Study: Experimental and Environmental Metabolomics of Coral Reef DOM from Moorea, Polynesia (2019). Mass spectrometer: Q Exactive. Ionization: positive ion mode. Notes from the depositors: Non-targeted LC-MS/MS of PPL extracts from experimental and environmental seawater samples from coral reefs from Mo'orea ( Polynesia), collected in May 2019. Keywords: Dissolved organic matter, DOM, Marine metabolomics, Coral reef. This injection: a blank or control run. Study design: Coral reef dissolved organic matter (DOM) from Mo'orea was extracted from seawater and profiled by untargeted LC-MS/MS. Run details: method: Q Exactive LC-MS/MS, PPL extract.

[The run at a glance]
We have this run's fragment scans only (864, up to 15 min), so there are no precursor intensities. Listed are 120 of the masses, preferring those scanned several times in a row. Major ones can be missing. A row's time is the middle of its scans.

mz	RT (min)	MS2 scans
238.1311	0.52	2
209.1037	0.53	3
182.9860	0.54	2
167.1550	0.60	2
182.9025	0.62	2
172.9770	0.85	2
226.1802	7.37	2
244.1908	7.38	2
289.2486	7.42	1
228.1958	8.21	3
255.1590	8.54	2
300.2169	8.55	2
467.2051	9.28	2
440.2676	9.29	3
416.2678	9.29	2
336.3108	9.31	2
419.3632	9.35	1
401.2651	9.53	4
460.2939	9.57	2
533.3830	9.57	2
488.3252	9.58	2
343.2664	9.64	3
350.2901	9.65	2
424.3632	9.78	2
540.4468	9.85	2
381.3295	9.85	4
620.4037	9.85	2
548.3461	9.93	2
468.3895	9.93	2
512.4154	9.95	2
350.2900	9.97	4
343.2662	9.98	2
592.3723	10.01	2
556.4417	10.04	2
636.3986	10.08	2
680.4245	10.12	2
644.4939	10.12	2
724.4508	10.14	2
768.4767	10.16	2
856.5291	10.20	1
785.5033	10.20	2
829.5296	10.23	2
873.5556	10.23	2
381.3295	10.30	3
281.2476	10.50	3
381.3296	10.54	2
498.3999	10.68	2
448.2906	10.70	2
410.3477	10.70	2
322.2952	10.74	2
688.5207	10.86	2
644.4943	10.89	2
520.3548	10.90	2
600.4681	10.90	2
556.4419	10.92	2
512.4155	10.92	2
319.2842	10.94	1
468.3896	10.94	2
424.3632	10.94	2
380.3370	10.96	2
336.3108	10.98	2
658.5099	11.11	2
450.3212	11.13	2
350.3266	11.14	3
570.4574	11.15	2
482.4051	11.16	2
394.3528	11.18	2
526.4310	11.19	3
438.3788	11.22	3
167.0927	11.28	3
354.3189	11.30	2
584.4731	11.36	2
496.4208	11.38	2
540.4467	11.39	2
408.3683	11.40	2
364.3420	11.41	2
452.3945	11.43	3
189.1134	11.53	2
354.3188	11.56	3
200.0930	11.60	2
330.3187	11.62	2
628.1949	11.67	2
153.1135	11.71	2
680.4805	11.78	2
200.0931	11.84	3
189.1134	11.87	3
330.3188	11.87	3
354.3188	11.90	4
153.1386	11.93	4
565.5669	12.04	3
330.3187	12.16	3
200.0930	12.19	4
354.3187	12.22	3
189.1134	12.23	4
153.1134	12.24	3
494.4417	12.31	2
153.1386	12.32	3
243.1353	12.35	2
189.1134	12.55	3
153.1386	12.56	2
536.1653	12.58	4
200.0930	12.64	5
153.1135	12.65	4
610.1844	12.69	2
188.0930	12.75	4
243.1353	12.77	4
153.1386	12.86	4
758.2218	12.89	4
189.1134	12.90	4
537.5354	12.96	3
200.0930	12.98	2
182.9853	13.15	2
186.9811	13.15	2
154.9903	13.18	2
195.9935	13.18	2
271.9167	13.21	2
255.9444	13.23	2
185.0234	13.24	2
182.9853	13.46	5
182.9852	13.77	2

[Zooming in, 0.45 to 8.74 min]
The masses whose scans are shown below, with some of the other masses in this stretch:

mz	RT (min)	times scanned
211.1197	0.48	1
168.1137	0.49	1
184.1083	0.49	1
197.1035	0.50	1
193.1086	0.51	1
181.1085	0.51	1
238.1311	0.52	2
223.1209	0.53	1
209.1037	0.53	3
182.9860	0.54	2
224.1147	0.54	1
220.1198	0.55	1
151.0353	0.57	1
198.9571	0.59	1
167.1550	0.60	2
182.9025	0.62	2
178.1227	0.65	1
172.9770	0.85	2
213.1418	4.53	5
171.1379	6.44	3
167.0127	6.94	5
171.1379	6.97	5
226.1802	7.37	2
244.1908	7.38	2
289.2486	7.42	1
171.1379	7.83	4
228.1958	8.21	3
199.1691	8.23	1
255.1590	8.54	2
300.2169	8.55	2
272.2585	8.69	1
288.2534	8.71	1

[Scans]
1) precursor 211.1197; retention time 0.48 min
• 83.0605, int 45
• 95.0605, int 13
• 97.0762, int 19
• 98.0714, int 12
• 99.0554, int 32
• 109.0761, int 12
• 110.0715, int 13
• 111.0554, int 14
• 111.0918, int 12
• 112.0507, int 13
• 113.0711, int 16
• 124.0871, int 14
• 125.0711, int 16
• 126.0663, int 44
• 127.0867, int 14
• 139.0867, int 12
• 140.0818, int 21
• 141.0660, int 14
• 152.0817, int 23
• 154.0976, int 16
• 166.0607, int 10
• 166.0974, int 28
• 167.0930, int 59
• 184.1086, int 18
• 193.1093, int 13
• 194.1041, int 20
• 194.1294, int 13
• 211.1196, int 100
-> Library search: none. No formula scored well. Losses from the precursor: H2O to 193.1093, HCN to 184.1086, CH3NO to 166.0974. Small ions: 167.0930 C7H11N4O+, 166.0974 C8H12N3O+, 154.0976 C7H12N3O+, 152.0817 C7H10N3O+, 141.0660 C6H9N2O2+, 140.0818 C6H10N3O+, 139.0867 C7H11N2O+, 127.0867 C6H11N2O+, 126.0663 C5H8N3O+, 125.0711 C6H9N2O+, 124.0871 C6H10N3+, 113.0711 C5H9N2O+, 112.0507 C4H6N3O+, 111.0918 C6H11N2+, 111.0554 C5H7N2O+, 110.0715 C5H8N3+, 109.0761 C6H9N2+, 99.0554 C4H7N2O+, 98.0714 C4H8N3+, 97.0762 C5H9N2+, 95.0605 C5H7N2+, 83.0605 C4H7N2+. Commonly read as 110.0715 (histidine immonium), though other structures fit.

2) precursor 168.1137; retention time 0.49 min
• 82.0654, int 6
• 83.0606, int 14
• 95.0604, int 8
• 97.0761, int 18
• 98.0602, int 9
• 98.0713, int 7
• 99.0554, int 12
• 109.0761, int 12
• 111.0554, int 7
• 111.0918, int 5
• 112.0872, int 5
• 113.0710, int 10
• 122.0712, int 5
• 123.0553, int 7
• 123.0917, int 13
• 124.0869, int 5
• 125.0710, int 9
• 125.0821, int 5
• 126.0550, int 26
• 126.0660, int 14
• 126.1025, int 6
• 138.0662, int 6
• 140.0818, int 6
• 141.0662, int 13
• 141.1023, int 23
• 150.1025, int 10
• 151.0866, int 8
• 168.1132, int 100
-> Ion formula C8H14N3O+; adduct and structure open. Confidence 0.98.
Peak formulas, by exact mass: 168.1132 C8H14N3O+ precursor | 151.0866 C8H11N2O+ (NH3 lost) | 150.1025 C8H12N3+ (H2O lost) | 141.1023 C7H13N2O+ (HCN lost) | 140.0818 C6H10N3O+ (C2H4 lost) | 138.0662 C6H8N3O+ (C2H6 lost) | 126.1025 C6H12N3+ (C2H2O lost) | 126.0660 C5H8N3O+ (C3H6 lost) | 125.0710 C6H9N2O+ (C2H5N lost) | 124.0869 C6H10N3+ (C2H4O lost) | 123.0917 C7H11N2+ (CH3NO lost) | 123.0553 C6H7N2O+ (C2H7N lost) | 122.0712 C6H8N3+ (C2H6O lost) | 113.0710 C5H9N2O+ (C3H5N lost) | 112.0872 C5H10N3+ (C3H4O lost) | 111.0918 C6H11N2+ (C2H3NO lost) | 111.0554 C5H7N2O+ (C3H7N lost) | 109.0761 C6H9N2+ (C2H5NO lost) | 99.0554 C4H7N2O+ (C4H7N lost) | 98.0713 C4H8N3+ (C4H6O lost) | 98.0602 C5H8NO+ (C3H6N2 lost) | 97.0761 C5H9N2+ (C3H5NO lost) | 95.0604 C5H7N2+ (C3H7NO lost) | 83.0606 C4H7N2+ (C4H7NO lost) | 82.0654 C5H8N+ (C3H6N2O lost)

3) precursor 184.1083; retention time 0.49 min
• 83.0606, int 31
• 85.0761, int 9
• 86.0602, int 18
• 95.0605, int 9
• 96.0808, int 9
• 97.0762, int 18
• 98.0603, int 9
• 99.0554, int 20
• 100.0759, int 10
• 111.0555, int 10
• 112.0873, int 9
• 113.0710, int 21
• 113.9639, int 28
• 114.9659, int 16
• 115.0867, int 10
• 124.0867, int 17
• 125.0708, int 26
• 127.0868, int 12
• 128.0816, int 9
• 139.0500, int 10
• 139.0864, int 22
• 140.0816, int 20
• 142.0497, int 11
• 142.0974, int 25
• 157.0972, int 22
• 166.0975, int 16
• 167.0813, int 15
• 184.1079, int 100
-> Ion formula probably C8H14N3O2+. Confidence 0.83.
Peak formulas, by exact mass: 184.1079 C8H14N3O2+ precursor | 167.0813 C8H11N2O2+ (NH3 lost) | 166.0975 C8H12N3O+ (H2O lost) | 157.0972 C7H13N2O2+ (HCN lost) | 142.0974 C6H12N3O+ (C2H2O lost) | 140.0816 C6H10N3O+ (C2H4O lost) | 139.0864 C7H11N2O+ (CH3NO lost) | 139.0500 C6H7N2O2+ (C2H7N lost) | 128.0816 C5H10N3O+ (C3H4O lost) | 127.0868 C6H11N2O+ (C2H3NO lost) | 125.0708 C6H9N2O+ (C2H5NO lost) | 124.0867 C6H10N3+ (C2H4O2 lost) | 115.0867 C5H11N2O+ (C3H3NO lost) | 113.0710 C5H9N2O+ (C3H5NO lost) | 112.0873 C5H10N3+ (C3H4O2 lost) | 111.0555 C5H7N2O+ (C3H7NO lost) | 100.0759 C5H10NO+ (C3H4N2O lost) | 99.0554 C4H7N2O+ (C4H7NO lost) | 98.0603 C5H8NO+ (C3H6N2O lost) | 97.0762 C5H9N2+ (C3H5NO2 lost) | 96.0808 C6H10N+ (C2H4N2O2 lost) | 95.0605 C5H7N2+ (C3H7NO2 lost) | 86.0602 C4H8NO+ (C4H6N2O lost) | 85.0761 C4H9N2+ (C4H5NO2 lost) | 83.0606 C4H7N2+

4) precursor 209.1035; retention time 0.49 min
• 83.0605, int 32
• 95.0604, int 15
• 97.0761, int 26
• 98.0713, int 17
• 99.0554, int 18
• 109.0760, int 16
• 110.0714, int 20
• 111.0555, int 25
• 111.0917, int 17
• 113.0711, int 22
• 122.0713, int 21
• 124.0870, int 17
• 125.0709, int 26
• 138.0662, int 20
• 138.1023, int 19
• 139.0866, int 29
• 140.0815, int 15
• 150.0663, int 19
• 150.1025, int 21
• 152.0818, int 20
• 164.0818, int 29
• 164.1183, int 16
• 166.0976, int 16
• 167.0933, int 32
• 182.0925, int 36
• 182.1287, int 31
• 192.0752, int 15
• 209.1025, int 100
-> Ion formula probably C9H13N4O2+. This ion alone may not settle the call. Confidence 0.68.
Peak formulas, by exact mass: 209.1025 C9H13N4O2+ precursor | 182.0925 C8H12N3O2+ (HCN lost) | 167.0933 C7H11N4O+ (C2H2O lost) | 166.0976 C8H12N3O+ (HNCO lost) | 164.0818 C8H10N3O+ (CH3NO lost) | 152.0818 C7H10N3O+ (C2H3NO lost) | 150.1025 C8H12N3+ (CHNO2 lost) | 150.0663 C7H8N3O+ (C2H5NO lost) | 140.0815 C6H10N3O+ (C3H3NO lost) | 139.0866 C7H11N2O+ (C2H2N2O lost) | 138.1023 C7H12N3+ (C2HNO2 lost) | 138.0662 C6H8N3O+ (C3H5NO lost) | 125.0709 C6H9N2O+ (C3H4N2O lost) | 124.0870 C6H10N3+ (C3H3NO2 lost) | 122.0713 C6H8N3+ (C3H5NO2 lost) | 113.0711 C5H9N2O+ (C4H4N2O lost) | 111.0917 C6H11N2+ (C3H2N2O2 lost) | 111.0555 C5H7N2O+ (C4H6N2O lost) | 110.0714 C5H8N3+ (C4H5NO2 lost) | 109.0760 C6H9N2+ | 99.0554 C4H7N2O+ | 98.0713 C4H8N3+ | 97.0761 C5H9N2+ | 95.0604 C5H7N2+ | 83.0605 C4H7N2+

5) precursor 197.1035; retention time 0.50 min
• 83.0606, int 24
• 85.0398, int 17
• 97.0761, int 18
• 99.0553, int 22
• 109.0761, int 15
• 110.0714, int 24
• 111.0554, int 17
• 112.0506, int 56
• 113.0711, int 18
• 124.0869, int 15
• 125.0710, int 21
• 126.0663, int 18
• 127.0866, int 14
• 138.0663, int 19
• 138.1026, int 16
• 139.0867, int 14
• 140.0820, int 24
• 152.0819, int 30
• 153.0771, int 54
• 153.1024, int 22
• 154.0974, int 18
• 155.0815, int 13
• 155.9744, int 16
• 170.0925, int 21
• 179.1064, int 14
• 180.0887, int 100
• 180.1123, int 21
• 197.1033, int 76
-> Ion formula probably C8H13N4O2+. This spectrum alone may not be enough to confirm it. Confidence 0.74.
Structure candidates for C8H12N4O2 [M+H]+, most likely first: N-acetyl-2-amino-3-(1H-imidazol-5-yl)propanamide, CC(=O)NC(=O)C(N)Cc1cnc[nH]1 0.22 | 2-acetamido-3-(1H-imidazol-5-yl)propanamide, CC(=O)NC(Cc1cnc[nH]1)C(N)=O 0.19 | not listed 0.59
Peak formulas, by exact mass: 197.1033 C8H13N4O2+ precursor | 170.0925 C7H12N3O2+ (HCN lost) | 154.0974 C7H12N3O+ (HNCO lost) | 153.0771 C6H9N4O+ (C2H4O lost) | 152.0819 C7H10N3O+ (CH3NO lost) | 140.0820 C6H10N3O+ (C2H3NO lost) | 139.0867 C7H11N2O+ (CH2N2O lost) | 138.1026 C7H12N3+ (CHNO2 lost) | 138.0663 C6H8N3O+ (C2H5NO lost) | 127.0866 C6H11N2O+ (C2H2N2O lost) | 126.0663 C5H8N3O+ (C3H5NO lost) | 125.0710 C6H9N2O+ (C2H4N2O lost) | 124.0869 C6H10N3+ (C2H3NO2 lost) | 113.0711 C5H9N2O+ (C3H4N2O lost) | 112.0506 C4H6N3O+ (C4H7NO lost) | 111.0554 C5H7N2O+ (C3H6N2O lost) | 110.0714 C5H8N3+ (C3H5NO2 lost) | 109.0761 C6H9N2+ (C2H4N2O2 lost) | 99.0553 C4H7N2O+ (C4H6N2O lost) | 97.0761 C5H9N2+ | 85.0398 C3H5N2O+ | 83.0606 C4H7N2+

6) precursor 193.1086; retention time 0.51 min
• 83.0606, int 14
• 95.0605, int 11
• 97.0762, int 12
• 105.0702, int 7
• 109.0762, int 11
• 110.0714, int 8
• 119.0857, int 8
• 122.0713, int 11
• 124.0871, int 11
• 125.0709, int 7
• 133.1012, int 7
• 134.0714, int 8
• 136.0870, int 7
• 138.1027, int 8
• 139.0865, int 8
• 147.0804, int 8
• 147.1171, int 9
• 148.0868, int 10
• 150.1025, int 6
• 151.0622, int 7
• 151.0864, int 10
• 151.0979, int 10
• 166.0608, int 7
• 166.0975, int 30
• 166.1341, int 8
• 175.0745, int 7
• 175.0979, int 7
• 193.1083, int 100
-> Ion formula probably C9H13N4O+. Confidence 0.60.
Peak formulas, by exact mass: 193.1083 C9H13N4O+ precursor | 175.0979 C9H11N4+ (H2O lost) | 175.0745 C9H9N3O+• | 166.0975 C8H12N3O+ (HCN lost) | 151.0979 C7H11N4+ (C2H2O lost) | 151.0864 C8H11N2O+ (CH2N2 lost) | 151.0622 C6H7N4O+ (C3H6 lost) | 150.1025 C8H12N3+ (HNCO lost) | 148.0868 C8H10N3+ (CH3NO lost) | 139.0865 C7H11N2O+ (C2H2N2 lost) | 138.1027 C7H12N3+ (C2HNO lost) | 136.0870 C7H10N3+ (C2H3NO lost) | 134.0714 C7H8N3+ (C2H5NO lost) | 125.0709 C6H9N2O+ (C3H4N2 lost) | 124.0871 C6H10N3+ (C3H3NO lost) | 122.0713 C6H8N3+ (C3H5NO lost) | 110.0714 C5H8N3+ (C4H5NO lost) | 109.0762 C6H9N2+ (C3H4N2O lost) | 97.0762 C5H9N2+ (C4H4N2O lost) | 95.0605 C5H7N2+ (C4H6N2O lost) | 83.0606 C4H7N2+

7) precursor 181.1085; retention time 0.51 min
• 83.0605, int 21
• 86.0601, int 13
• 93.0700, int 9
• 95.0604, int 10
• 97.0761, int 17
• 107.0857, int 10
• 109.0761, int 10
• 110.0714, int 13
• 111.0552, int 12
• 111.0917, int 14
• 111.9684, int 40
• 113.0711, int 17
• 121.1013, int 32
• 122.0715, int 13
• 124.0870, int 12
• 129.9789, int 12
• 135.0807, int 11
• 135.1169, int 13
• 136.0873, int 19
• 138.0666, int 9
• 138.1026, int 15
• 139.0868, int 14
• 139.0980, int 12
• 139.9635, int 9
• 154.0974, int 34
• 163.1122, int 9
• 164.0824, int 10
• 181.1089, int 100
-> Ion formula probably C8H13N4O+. This spectrum alone may not be enough to confirm it. Confidence 0.75.
Peak formulas, by exact mass: 181.1089 C8H13N4O+ precursor | 164.0824 C8H10N3O+ (NH3 lost) | 154.0974 C7H12N3O+ (HCN lost) | 139.0980 C6H11N4+ (C2H2O lost) | 139.0868 C7H11N2O+ (CH2N2 lost) | 138.1026 C7H12N3+ (HNCO lost) | 138.0666 C6H8N3O+ (C2H5N lost) | 136.0873 C7H10N3+ (CH3NO lost) | 124.0870 C6H10N3+ (C2H3NO lost) | 122.0715 C6H8N3+ (C2H5NO lost) | 113.0711 C5H9N2O+ (C3H4N2 lost) | 111.0917 C6H11N2+ (C2H2N2O lost) | 111.0552 C5H7N2O+ (C3H6N2 lost) | 110.0714 C5H8N3+ (C3H5NO lost) | 109.0761 C6H9N2+ (C2H4N2O lost) | 97.0761 C5H9N2+ (C3H4N2O lost) | 95.0604 C5H7N2+ (C3H6N2O lost) | 86.0601 C4H8NO+ (C4H5N3 lost) | 83.0605 C4H7N2+ (C4H6N2O lost)

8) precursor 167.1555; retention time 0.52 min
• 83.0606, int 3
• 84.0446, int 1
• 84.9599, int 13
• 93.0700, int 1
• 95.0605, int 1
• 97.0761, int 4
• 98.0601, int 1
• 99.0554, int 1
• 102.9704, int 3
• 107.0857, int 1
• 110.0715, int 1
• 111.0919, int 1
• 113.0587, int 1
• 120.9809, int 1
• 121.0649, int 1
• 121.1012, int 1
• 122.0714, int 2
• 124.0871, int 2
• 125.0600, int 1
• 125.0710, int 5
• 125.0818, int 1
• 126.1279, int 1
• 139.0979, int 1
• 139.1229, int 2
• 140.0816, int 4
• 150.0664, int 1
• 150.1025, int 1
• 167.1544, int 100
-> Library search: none. No formula scored well. Small ions: 139.1229 C8H15N2+, 126.1279 C8H16N+, 121.1012 C9H13+, 111.0919 C6H11N2+, 107.0857 C8H11+, 97.0761 C5H9N2+, 95.0605 C5H7N2+, 93.0700 C7H9+, 83.0606 C4H7N2+.

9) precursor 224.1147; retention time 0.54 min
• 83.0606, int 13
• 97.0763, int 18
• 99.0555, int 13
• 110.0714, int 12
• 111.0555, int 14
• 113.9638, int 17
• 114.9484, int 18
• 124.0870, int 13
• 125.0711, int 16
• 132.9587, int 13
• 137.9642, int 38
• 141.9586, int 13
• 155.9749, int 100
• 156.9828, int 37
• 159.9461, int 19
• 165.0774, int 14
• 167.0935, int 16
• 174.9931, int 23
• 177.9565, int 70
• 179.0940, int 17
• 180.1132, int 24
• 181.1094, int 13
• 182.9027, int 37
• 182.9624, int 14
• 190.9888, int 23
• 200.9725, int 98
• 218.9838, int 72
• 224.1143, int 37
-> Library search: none. No formula scored well. Losses from the precursor: HNCO to 181.1094, CH3NO to 179.0940. Small ions: 125.0711 C6H9N2O+, 124.0870 C6H10N3+, 111.0555 C5H7N2O+, 110.0714 C5H8N3+, 99.0555 C4H7N2O+, 97.0763 C5H9N2+, 83.0606 C4H7N2+.

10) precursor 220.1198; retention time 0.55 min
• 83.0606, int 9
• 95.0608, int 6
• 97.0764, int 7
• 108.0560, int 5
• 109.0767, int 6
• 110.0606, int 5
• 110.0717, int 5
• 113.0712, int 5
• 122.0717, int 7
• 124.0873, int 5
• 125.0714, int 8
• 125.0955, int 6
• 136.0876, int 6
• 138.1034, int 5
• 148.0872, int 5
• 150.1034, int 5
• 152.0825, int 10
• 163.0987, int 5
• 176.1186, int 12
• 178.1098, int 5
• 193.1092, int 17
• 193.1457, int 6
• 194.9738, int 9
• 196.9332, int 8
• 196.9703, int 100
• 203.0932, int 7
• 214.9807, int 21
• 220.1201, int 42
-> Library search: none. No formula scored well. Losses from the precursor: HCN to 193.1092. Small ions: 152.0825 C7H10N3O+, 125.0714 C6H9N2O+, 122.0717 C6H8N3+, 110.0717 C5H8N3+, 97.0764 C5H9N2+, 95.0608 C5H7N2+, 83.0606 C4H7N2+.

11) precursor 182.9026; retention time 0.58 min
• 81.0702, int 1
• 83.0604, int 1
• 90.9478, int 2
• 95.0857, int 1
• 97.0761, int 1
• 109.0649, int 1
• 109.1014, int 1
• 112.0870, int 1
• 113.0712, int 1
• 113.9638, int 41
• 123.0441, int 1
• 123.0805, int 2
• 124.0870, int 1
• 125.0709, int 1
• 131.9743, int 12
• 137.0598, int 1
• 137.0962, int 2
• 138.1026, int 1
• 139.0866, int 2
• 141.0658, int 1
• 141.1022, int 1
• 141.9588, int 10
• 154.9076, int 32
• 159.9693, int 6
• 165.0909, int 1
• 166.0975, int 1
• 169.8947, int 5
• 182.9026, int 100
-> Reads as inorganic or metal-containing ion. Confidence 0.80.

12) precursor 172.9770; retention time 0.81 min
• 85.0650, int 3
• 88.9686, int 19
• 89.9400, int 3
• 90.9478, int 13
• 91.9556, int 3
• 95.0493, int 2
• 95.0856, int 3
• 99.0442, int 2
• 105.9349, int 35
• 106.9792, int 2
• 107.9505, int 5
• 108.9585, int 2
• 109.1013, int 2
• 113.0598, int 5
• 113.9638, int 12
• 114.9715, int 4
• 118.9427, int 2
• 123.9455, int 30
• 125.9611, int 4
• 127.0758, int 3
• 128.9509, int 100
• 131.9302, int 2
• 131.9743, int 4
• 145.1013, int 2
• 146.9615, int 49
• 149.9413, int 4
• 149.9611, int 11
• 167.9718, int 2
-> Reads as inorganic or metal-containing ion. Confidence 0.80.

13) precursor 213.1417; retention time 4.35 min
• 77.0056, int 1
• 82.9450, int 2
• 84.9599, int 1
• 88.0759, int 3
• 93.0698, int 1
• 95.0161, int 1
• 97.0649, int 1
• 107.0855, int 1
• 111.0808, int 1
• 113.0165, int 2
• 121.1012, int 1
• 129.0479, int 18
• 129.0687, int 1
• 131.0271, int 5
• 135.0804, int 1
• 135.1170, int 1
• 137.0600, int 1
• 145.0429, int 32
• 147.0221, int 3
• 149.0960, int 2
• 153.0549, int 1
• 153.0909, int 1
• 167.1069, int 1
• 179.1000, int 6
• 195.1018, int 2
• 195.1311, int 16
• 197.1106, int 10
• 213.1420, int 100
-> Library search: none. No formula scored well. Losses from the precursor: H2O to 195.1311.

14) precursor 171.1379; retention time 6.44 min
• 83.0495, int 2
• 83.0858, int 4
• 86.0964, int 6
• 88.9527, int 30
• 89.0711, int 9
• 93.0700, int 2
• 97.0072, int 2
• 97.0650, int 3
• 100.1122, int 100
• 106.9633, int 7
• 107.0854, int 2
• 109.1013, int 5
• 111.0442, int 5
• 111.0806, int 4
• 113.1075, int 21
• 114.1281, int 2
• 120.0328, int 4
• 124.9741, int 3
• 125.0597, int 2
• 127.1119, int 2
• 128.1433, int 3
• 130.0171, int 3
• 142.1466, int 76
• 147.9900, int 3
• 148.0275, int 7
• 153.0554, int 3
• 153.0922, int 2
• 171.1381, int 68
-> C10H19O2+; most likely C10H18O2 as [M+H]+. No structure assigned. Much of the strong signal is not assigned to this ion.

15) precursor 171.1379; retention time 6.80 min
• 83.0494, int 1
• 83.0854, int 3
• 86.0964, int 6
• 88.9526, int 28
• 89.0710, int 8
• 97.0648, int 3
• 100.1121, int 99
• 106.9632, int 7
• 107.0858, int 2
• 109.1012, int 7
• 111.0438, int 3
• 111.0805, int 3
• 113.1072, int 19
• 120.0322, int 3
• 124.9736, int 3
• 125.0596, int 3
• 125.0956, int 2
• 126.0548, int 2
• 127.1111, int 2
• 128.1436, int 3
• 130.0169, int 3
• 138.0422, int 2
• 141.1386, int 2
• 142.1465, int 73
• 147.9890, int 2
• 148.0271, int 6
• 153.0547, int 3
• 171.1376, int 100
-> C10H19O2+; most likely C10H18O2 as [M+H]+. No structure assigned. Much of the strong signal is not assigned to this ion.

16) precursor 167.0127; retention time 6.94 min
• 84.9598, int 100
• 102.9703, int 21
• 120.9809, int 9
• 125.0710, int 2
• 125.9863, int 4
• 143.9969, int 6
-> Reads as inorganic or metal-containing ion. Confidence 0.80.

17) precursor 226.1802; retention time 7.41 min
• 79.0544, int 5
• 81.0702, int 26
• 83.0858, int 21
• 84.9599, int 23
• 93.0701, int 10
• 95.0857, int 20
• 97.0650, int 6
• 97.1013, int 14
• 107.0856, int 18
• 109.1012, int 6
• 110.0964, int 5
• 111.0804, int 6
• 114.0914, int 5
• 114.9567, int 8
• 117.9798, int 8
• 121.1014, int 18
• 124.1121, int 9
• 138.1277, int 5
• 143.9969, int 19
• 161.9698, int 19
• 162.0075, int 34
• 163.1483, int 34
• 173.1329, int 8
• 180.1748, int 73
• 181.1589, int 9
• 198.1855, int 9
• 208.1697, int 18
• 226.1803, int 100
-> Ion formula C13H24NO2+; adduct and structure open. Confidence 1.00.
Peak formulas, by exact mass: 226.1803 C13H24NO2+ precursor | 208.1697 C13H22NO+ (H2O lost) | 198.1855 C12H24NO+ (CO lost) | 181.1589 C12H21O+ (CH3NO lost) | 180.1748 C12H22N+ (CH2O2 lost) | 173.1329 C13H17+ (2 H2O + NH3 lost) | 163.1483 C12H19+ (CH5NO2 lost) | 138.1277 C9H16N+ (C4H8O2 lost) | 124.1121 C8H14N+ | 121.1014 C9H13+ | 114.0914 C6H12NO+ | 111.0804 C7H11O+ | 110.0964 C7H12N+ | 109.1012 C8H13+ | 107.0856 C8H11+ | 97.1013 C7H13+ | 97.0650 C6H9O+ | 95.0857 C7H11+ | 93.0701 C7H9+ | 83.0858 C6H11+ | 81.0702 C6H9+ | 79.0544 C6H7+

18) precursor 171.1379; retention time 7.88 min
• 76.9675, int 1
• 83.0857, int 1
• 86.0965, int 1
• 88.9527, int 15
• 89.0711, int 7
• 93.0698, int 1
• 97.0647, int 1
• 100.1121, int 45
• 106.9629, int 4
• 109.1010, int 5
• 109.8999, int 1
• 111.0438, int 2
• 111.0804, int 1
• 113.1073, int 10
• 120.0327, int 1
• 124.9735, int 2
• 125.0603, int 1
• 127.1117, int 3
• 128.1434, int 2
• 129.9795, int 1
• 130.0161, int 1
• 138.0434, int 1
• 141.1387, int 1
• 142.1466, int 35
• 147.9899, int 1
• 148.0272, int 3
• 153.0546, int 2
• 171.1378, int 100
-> C10H19O2+; most likely C10H18O2 as [M+H]+. No structure assigned.

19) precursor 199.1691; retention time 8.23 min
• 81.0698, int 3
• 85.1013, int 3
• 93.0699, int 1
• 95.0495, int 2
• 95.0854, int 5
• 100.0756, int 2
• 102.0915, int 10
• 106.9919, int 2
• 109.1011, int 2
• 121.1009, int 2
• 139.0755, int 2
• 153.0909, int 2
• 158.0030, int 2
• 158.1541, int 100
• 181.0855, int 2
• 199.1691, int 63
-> C12H23O2+; most likely C12H22O2 as [M+H]+. No structure assigned. Much of the strong signal is not assigned to this ion.

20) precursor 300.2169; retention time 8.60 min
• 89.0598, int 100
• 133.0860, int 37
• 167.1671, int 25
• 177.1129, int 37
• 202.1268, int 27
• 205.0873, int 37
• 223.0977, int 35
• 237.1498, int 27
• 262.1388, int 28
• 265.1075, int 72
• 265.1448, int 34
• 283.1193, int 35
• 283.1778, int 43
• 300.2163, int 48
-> Ion formula probably C16H30NO4+.

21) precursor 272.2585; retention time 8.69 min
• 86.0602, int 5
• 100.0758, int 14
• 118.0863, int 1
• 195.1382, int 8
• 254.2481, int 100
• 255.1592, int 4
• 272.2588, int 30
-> C16H34NO2+; most likely C16H33NO2 as [M+H]+. No structure assigned. Confidence 0.80.
Structure candidates for C16H33NO2 [M+H]+, most likely first: CCCCCCCCCCCCN1CCOC(O)C1 (in silico) 0.11 | not listed 0.89
Peak formulas, by exact mass: 272.2588 C16H34NO2+ precursor | 254.2481 C16H32NO+ (H2O lost) | 100.0758 C5H10NO+ | 86.0602 C4H8NO+

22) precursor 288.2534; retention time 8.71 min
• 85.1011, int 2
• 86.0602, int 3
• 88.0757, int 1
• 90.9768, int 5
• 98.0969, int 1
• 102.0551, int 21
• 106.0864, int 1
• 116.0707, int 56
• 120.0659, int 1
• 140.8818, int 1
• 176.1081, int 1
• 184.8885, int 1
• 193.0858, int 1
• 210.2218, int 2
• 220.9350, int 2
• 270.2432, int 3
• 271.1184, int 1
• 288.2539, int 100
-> [M+H]+ of C16H33NO3; probably 2-(dodecylamino)-3-hydroxybutanoic acid, CCCCCCCCCCCCNC(C(=O)O)C(C)O or a near isomer. Confidence 0.79.
Structure candidates for C16H33NO3 [M+H]+, most likely first: 2-(dodecylamino)-3-hydroxybutanoic acid, CCCCCCCCCCCCNC(C(=O)O)C(C)O 0.35 | 3-[2-hydroxydodecyl(methyl)amino]propanoic acid, CCCCCCCCCCC(O)CN(C)CCC(=O)O 0.06 | not listed 0.59
Peak formulas, by exact mass: 288.2539 C16H34NO3+ precursor | 270.2432 C16H32NO2+ (H2O lost) | 210.2218 C14H28N+ (C2H6O3 lost) | 116.0707 C5H10NO2+ | 102.0551 C4H8NO2+ | 86.0602 C4H8NO+

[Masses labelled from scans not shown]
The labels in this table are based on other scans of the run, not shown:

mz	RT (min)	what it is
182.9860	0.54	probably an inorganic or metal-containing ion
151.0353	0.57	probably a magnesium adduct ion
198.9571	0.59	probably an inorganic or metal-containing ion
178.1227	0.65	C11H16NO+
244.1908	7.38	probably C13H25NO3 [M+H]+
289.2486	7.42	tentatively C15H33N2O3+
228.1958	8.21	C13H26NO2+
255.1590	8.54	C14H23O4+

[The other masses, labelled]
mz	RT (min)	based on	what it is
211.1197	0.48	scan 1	no label
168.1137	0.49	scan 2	C8H14N3O+
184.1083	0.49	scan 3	tentatively C8H14N3O2+
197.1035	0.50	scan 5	tentatively C8H13N4O2+
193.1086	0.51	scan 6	tentatively C9H13N4O+
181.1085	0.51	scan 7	tentatively C8H13N4O+
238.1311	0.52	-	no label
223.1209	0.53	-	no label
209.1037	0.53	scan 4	tentatively C9H13N4O2+
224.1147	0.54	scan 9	no label
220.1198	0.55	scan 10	no label
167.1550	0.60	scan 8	no label
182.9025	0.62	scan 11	probably an inorganic or metal-containing ion
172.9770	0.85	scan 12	probably an inorganic or metal-containing ion
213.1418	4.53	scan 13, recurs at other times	no label (perhaps background, or a peak's tail)
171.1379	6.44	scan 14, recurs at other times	probably C10H18O2 [M+H]+ (the spectrum may be mixed) (perhaps background, or a peak's tail)
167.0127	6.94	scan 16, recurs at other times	probably an inorganic or metal-containing ion (perhaps background, or a peak's tail)
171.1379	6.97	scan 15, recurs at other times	probably C10H18O2 [M+H]+ (the spectrum may be mixed) (perhaps background, or a peak's tail)
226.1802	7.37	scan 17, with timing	probably [M+H-H2O]+ of the molecule that gives 244.1908 (C13H25NO3)
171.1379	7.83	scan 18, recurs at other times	probably C10H18O2 [M+H]+ (perhaps background, or a peak's tail)
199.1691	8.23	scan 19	probably C12H22O2 [M+H]+ (the spectrum may be mixed)
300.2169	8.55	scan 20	tentatively C16H30NO4+
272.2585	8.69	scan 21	probably C16H33NO2 [M+H]+
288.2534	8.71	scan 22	likely 2-(dodecylamino)-3-hydroxybutanoic acid or an isomer, C16H33NO3 [M+H]+

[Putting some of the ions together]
- At 7.38 min, 2 masses probably come from one molecule, C13H25NO3: 244.1908 [M+H]+ and 226.1802 [M+H-H2O]+.